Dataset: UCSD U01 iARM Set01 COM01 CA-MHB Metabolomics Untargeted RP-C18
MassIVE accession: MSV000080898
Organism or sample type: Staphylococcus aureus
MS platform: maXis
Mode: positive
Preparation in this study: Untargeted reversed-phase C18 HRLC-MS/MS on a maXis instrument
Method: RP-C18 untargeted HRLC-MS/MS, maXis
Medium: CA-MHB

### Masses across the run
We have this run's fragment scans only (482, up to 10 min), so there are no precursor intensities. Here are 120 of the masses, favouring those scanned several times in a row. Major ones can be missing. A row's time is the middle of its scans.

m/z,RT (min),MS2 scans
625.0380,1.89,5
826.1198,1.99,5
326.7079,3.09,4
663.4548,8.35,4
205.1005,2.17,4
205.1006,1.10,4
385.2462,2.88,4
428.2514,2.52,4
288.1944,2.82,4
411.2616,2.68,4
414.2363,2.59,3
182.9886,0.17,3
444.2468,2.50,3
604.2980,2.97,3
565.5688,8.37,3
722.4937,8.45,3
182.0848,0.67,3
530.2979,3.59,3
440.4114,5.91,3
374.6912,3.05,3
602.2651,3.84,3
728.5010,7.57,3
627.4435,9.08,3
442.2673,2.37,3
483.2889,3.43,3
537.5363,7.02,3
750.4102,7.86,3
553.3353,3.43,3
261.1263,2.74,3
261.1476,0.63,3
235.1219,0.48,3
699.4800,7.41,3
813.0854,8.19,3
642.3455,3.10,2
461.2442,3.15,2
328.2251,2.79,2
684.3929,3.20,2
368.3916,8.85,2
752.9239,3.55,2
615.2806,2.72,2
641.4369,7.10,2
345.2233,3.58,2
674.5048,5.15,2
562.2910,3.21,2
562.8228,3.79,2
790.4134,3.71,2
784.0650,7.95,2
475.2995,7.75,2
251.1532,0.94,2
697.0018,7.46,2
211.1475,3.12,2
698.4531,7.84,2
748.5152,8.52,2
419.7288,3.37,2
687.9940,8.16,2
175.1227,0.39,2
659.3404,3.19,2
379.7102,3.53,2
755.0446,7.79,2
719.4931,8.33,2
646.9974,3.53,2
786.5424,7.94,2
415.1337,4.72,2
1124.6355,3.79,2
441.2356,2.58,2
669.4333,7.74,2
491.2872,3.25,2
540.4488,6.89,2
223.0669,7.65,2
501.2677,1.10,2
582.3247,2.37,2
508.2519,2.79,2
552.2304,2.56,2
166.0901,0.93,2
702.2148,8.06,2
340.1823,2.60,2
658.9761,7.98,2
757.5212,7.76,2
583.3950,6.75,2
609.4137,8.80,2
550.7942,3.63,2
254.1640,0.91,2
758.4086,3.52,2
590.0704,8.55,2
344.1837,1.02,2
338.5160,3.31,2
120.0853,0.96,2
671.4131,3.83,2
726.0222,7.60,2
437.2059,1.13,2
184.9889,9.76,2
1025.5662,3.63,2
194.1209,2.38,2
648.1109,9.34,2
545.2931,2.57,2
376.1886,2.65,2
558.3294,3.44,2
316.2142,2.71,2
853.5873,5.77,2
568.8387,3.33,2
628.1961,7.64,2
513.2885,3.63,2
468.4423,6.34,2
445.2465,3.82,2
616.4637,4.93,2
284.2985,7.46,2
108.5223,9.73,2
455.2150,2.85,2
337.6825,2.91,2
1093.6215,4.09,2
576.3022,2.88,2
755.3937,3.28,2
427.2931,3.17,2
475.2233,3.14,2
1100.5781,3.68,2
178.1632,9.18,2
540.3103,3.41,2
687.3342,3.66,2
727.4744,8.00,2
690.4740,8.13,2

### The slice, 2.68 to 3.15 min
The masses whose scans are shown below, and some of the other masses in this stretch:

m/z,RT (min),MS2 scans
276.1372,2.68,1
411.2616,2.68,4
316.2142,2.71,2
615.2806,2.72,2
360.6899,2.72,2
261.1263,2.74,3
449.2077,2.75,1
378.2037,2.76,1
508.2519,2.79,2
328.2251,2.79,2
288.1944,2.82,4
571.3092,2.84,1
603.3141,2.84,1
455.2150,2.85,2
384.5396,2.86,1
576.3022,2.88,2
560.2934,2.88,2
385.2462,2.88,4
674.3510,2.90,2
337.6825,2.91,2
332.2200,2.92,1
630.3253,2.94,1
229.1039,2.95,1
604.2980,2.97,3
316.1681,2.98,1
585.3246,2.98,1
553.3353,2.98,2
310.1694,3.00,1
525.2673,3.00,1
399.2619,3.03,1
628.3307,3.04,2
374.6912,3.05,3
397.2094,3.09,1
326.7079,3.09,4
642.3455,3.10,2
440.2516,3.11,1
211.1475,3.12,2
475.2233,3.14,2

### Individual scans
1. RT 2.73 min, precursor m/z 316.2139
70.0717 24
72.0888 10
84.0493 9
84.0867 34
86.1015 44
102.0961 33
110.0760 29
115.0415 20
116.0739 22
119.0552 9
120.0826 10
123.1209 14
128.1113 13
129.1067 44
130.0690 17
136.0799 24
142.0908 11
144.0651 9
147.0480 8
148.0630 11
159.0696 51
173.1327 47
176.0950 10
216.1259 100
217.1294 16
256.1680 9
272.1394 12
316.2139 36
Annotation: Likely formula C16H29NO5 ([M+H]+, ion C16H30NO5+). Much of the strong signal is not assigned to this ion.

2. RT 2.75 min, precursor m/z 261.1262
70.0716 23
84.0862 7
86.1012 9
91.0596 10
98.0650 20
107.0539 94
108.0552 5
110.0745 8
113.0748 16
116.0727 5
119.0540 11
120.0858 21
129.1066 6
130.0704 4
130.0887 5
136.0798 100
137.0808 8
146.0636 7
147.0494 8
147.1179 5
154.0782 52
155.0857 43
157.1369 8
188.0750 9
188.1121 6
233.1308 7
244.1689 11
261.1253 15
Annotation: Tentative composition C14H17N2O3+. A better scan would help confirm this. Much of the strong signal is not assigned to this ion.

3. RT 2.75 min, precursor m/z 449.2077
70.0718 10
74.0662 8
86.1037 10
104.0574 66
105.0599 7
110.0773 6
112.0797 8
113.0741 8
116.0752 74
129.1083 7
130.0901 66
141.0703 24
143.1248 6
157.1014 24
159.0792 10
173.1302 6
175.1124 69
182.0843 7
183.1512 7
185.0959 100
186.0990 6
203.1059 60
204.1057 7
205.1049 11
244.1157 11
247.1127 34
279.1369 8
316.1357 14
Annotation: Tentatively CSCCC(NC(=O)C(NC(=O)C(N)C(C)O)C(C)O)C(=O)N1CCCC1C(=O)O or a related isomer (C18H32N4O7S, [M+H]+). Confidence 0.56. Likely class: Carboxylic acids and derivatives.
Peak assignments:
- 279.1369 C11H23N2O4S+
- 247.1127 C10H19N2O3S+
- 205.1049 C13H17S+
- 204.1057 C9H18NO2S+
- 203.1059 C13H15O2+
- 185.0959 C13H13O+
- 182.0843 C6H16NO3S+
- 175.1124 C12H15O+
- 157.1014 C12H13+
- 141.0703 C11H9+

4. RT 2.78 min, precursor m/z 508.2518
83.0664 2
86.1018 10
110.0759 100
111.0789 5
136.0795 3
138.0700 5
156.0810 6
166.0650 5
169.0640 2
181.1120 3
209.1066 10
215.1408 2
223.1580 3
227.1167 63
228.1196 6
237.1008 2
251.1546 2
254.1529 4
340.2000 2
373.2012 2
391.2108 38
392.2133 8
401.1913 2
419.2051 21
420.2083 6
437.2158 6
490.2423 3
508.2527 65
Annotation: Likely formula C22H33N7O7 ([M+H]+, ion C22H34N7O7+). Confidence 0.87.
Peak assignments:
- 508.2527 precursor
- 437.2158 C19H29N6O6+ (C3H5NO lost)
- 419.2051 C19H27N6O5+ (C3H7NO2 lost)
- 391.2108 C18H27N6O4+
- 209.1066 C14H13N2+
- 166.0650 C12H8N+
- 156.0810 C11H10N+
Ranked candidates for C22H33N7O7 [M+H]+:
- 0.12 CC(C)CC(NC(=O)CNC(=O)C1CCC(=O)N1)C(=O)NC(Cc1cnc[nH]1)C(=O)NC(C)C(=O)O (in silico)
- 0.07 CCC(C)C(NC(=O)CNC(=O)C1CCC(=O)N1)C(=O)NC(Cc1cnc[nH]1)C(=O)NC(C)C(=O)O (in silico)
- 0.81 other

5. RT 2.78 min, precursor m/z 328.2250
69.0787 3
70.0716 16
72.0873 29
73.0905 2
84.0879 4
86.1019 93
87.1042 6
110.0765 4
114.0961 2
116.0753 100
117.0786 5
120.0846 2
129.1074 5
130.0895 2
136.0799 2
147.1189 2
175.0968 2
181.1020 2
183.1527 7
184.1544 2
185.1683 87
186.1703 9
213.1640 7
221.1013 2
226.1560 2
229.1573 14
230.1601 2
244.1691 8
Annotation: Tentative composition C16H30N3O4+. Much of the strong signal is not assigned to this ion.

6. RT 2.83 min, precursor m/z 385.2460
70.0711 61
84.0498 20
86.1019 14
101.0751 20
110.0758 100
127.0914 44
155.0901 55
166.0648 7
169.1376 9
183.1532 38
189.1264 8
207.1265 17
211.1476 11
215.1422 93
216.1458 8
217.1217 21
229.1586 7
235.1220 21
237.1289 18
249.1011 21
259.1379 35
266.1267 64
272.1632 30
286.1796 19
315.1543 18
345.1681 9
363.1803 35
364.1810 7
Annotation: Composition C18H33N4O5+; not identified further. A better scan would help confirm this. Much of the strong signal is not assigned to this ion.

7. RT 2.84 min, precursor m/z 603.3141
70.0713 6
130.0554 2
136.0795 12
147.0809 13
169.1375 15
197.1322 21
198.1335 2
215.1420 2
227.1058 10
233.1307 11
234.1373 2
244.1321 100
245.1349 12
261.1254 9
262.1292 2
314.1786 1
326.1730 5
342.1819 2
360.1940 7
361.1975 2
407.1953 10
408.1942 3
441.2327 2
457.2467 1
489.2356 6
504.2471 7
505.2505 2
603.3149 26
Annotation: [M+H]+ of C29H42N6O8; probably CC(C)C(N)C(=O)N1CCCC1C(=O)NC(Cc1ccc(O)cc1)C(=O)N1CCCC1C(=O)NC(CCC(N)=O)C(=O)O or a near isomer. Confidence 0.76. Likely class: Polypeptides.
Peak assignments:
- 603.3149 precursor
- 504.2471 C24H34N5O7+ (C5H9NO lost)
- 489.2356 C24H33N4O7+
- 261.1254 C14H17N2O3+
- 197.1322 C15H17+
- 147.0809 C10H11O+

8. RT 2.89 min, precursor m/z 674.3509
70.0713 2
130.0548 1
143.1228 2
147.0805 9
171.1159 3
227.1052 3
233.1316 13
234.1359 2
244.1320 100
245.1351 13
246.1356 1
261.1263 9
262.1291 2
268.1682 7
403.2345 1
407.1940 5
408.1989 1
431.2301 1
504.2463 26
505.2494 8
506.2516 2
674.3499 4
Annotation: Tentatively CC(N)C(=O)NC(C(=O)N1CCCC1C(=O)NC(Cc1ccc(O)cc1)C(=O)N1CCCC1C(=O)NC(CCC(N)=O)C(=O)O)C(C)C or a related isomer (C32H47N7O9, [M+H]+). Confidence 0.51.
Peak assignments:
- 674.3499 precursor
- 233.1316 C18H17+
- 147.0805 C10H11O+

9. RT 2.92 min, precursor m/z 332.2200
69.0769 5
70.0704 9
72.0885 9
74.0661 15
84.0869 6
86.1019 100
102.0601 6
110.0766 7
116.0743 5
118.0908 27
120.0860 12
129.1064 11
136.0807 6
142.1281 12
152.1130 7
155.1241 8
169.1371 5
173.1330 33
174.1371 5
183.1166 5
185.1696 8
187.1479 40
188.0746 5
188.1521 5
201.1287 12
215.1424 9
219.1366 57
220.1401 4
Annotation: Tentative composition C15H30N3O5+. Much of the strong signal is not assigned to this ion.

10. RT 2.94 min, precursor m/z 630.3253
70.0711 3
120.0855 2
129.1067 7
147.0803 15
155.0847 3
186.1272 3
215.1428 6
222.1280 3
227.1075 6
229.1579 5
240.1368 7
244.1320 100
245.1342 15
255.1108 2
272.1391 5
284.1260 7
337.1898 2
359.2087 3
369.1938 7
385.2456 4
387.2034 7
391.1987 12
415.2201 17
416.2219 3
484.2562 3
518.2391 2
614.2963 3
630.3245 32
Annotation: Likely formula C30H43N7O8 ([M+H]+, ion C30H44N7O8+). Confidence 0.89. Likely class: Polypeptides. A better scan would help confirm this.
Peak assignments:
- 630.3245 precursor
- 272.1391 C15H18N3O2+
- 229.1579 C16H21O+
- 227.1075 C15H15O2+
- 215.1428 C15H19O+
- 147.0803 C10H11O+
Ranked candidates for C30H43N7O8 [M+H]+:
- 0.19 NCCCCC(NC(=O)C1CCC(=O)N1)C(=O)NC(Cc1ccccc1)C(=O)N1CCCC1C(=O)NC(CCC(N)=O)C(=O)O (in silico)
- 0.81 other

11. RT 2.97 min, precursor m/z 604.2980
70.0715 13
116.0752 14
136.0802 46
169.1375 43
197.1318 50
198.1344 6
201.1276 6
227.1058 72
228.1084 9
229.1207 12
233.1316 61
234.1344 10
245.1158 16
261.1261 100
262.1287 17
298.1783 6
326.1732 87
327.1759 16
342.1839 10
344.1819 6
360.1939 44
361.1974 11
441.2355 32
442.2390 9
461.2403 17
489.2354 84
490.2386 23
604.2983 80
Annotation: [M+H]+ of C29H41N5O9; probably beta-casochemotide-1, CC(C)C(NC(=O)C1CCCN1C(=O)C(N)Cc1ccc(O)cc1)C(=O)NC(CCC(=O)O)C(=O)N1CCCC1C(=O)O or a near isomer. Confidence 0.74. Likely class: Polypeptides.
Peak assignments:
- 604.2983 precursor
- 489.2354 C24H33N4O7+
- 344.1819 C15H26N3O6+
- 342.1839 C19H24N3O3+
- 233.1316 C18H17+
- 227.1058 C15H15O2+
- 201.1276 C14H17O+
- 197.1318 C15H17+

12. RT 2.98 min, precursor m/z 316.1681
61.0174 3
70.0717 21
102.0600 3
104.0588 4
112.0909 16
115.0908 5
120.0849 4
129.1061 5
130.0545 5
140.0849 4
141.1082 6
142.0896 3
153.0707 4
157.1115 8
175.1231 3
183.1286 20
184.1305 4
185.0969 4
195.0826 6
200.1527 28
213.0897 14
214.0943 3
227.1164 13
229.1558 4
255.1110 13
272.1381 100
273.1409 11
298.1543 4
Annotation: Tentative formulas, best first: C17H22N3O3+, score 0.18.

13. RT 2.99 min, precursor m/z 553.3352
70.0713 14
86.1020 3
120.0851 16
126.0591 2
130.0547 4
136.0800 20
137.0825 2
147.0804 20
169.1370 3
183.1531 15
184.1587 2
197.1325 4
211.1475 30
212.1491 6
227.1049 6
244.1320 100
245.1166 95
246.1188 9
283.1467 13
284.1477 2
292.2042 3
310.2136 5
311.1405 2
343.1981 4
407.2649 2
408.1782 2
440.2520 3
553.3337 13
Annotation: Tentatively CC(C)CC(N)C(=O)N1CCCC1C(=O)NC(C(=O)N1CCCC1C(=O)NC(CCC(N)=O)C(=O)O)C(C)C or a related isomer (C26H44N6O7, [M+H]+). Confidence 0.58.
Peak assignments:
- 553.3337 precursor
- 310.2136 C16H28N3O3+
- 283.1467 C22H19+
- 227.1049 C11H11N6+
- 211.1475 C16H19+
- 197.1325 C15H17+
- 147.0804 C10H11O+

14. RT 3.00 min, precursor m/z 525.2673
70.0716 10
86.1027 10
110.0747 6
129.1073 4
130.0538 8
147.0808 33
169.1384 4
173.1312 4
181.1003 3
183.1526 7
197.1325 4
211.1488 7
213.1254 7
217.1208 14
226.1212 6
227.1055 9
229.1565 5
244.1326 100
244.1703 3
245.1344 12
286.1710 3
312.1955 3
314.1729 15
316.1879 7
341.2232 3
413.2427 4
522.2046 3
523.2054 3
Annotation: Tentative composition C23H37N6O8+. Confidence 0.53.
Peak assignments:
- 316.1879 C14H26N3O5+
- 244.1326 C15H18NO2+
- 229.1565 C11H21N2O3+
- 211.1488 C16H19+
- 147.0808 C10H11O+

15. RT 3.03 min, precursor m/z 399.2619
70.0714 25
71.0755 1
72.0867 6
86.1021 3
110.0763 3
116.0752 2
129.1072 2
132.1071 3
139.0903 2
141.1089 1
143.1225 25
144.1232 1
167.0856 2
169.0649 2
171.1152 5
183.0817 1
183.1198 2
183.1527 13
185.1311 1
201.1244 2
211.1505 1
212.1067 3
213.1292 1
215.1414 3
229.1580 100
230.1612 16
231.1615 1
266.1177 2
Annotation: Likely formula C19H34N4O5 ([M+H]+, ion C19H35N4O5+). A better scan would help confirm this. Confidence 0.80.
Peak assignments:
- 229.1580 C16H21O+
Ranked candidates for C19H34N4O5 [M+H]+:
- 0.19 CCC(C)C(NC(=O)C1CCCN1C(=O)C(NC(=O)C(C)N)C(C)C)C(=O)O
- 0.81 other

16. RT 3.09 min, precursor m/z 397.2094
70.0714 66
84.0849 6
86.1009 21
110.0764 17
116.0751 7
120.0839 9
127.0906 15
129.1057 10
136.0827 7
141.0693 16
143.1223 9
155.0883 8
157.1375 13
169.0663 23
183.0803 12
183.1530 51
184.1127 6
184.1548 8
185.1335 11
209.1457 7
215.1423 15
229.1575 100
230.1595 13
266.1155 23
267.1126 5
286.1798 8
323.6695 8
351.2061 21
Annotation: Likely formula C18H28N4O6 ([M+H]+, ion C18H29N4O6+).

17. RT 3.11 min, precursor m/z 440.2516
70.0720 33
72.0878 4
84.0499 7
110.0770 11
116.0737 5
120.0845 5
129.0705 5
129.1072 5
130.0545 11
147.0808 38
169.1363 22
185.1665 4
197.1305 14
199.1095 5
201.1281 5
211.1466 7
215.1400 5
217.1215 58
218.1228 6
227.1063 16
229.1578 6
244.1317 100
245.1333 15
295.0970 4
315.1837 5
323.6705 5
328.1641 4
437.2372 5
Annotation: Tentative composition C20H34N5O6+. Confidence 0.55.
Peak assignments:
- 229.1578 C16H21O+
- 227.1063 C15H15O2+
- 217.1215 C14H17O2+
- 215.1400 C10H19N2O3+
- 211.1466 C16H19+
- 201.1281 C14H17O+
- 199.1095 C9H15N2O3+
- 147.0808 C10H11O+
- 129.0705 C10H9+

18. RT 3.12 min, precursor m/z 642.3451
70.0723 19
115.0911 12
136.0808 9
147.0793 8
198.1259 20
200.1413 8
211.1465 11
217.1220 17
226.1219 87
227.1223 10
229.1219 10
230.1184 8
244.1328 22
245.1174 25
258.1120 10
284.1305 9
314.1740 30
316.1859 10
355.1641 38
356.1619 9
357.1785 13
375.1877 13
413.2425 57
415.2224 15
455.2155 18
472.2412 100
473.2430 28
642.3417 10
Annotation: Likely formula C28H47N7O10 ([M+H]+, ion C28H48N7O10+). A better scan would help confirm this. Confidence 0.89.
Peak assignments:
- 642.3417 precursor
- 375.1877 C15H27N4O7+
- 355.1641 C15H23N4O6+
- 245.1174 C15H17O3+
- 244.1328 C15H18NO2+
- 230.1184 C14H16NO2+
- 229.1219 C15H17O2+
- 226.1219 C15H16NO+
- 217.1220 C14H17O2+

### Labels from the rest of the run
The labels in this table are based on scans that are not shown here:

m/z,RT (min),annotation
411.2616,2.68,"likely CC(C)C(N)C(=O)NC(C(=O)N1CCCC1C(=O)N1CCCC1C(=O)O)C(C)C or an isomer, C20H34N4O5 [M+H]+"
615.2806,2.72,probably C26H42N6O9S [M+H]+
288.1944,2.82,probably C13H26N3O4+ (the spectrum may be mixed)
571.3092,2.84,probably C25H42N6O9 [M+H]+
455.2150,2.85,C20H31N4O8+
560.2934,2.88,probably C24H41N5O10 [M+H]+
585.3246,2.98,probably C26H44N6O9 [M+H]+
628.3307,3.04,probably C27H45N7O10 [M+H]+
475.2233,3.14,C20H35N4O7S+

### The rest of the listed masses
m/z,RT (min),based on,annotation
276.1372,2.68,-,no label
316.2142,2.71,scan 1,probably C16H29NO5 [M+H]+ (the spectrum may be mixed)
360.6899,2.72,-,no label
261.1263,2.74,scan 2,tentatively C14H17N2O3+ (the spectrum may be mixed)
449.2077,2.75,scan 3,"tentatively CSCCC(NC(=O)C(NC(=O)C(N)C(C)O)C(C)O)C(=O)N1CCCC1C(=O)O or an isomer, C18H32N4O7S [M+H]+"
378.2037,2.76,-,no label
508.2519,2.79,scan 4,probably C22H33N7O7 [M+H]+
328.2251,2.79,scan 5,tentatively C16H30N3O4+ (the spectrum may be mixed)
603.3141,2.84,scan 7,"likely CC(C)C(N)C(=O)N1CCCC1C(=O)NC(Cc1ccc(O)cc1)C(=O)N1CCCC1C(=O)NC(CCC(N)=O)C(=O)O or an isomer, C29H42N6O8 [M+H]+"
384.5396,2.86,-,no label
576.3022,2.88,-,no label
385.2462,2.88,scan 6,probably C18H33N4O5+ (the spectrum may be mixed)
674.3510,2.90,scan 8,"tentatively CC(N)C(=O)NC(C(=O)N1CCCC1C(=O)NC(Cc1ccc(O)cc1)C(=O)N1CCCC1C(=O)NC(CCC(N)=O)C(=O)O)C(C)C or an isomer, C32H47N7O9 [M+H]+"
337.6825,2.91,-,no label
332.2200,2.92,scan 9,tentatively C15H30N3O5+ (the spectrum may be mixed)
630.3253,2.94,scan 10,probably C30H43N7O8 [M+H]+
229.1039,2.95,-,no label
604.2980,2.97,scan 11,"likely beta-casochemotide-1 or an isomer, C29H41N5O9 [M+H]+"
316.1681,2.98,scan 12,no label
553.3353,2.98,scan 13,"tentatively CC(C)CC(N)C(=O)N1CCCC1C(=O)NC(C(=O)N1CCCC1C(=O)NC(CCC(N)=O)C(=O)O)C(C)C or an isomer, C26H44N6O7 [M+H]+"
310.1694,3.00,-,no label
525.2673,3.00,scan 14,tentatively C23H37N6O8+
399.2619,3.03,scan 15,probably C19H34N4O5 [M+H]+
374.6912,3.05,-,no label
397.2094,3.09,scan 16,probably C18H28N4O6 [M+H]+
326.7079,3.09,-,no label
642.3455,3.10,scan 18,probably C28H47N7O10 [M+H]+
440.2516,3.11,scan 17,tentatively C20H34N5O6+
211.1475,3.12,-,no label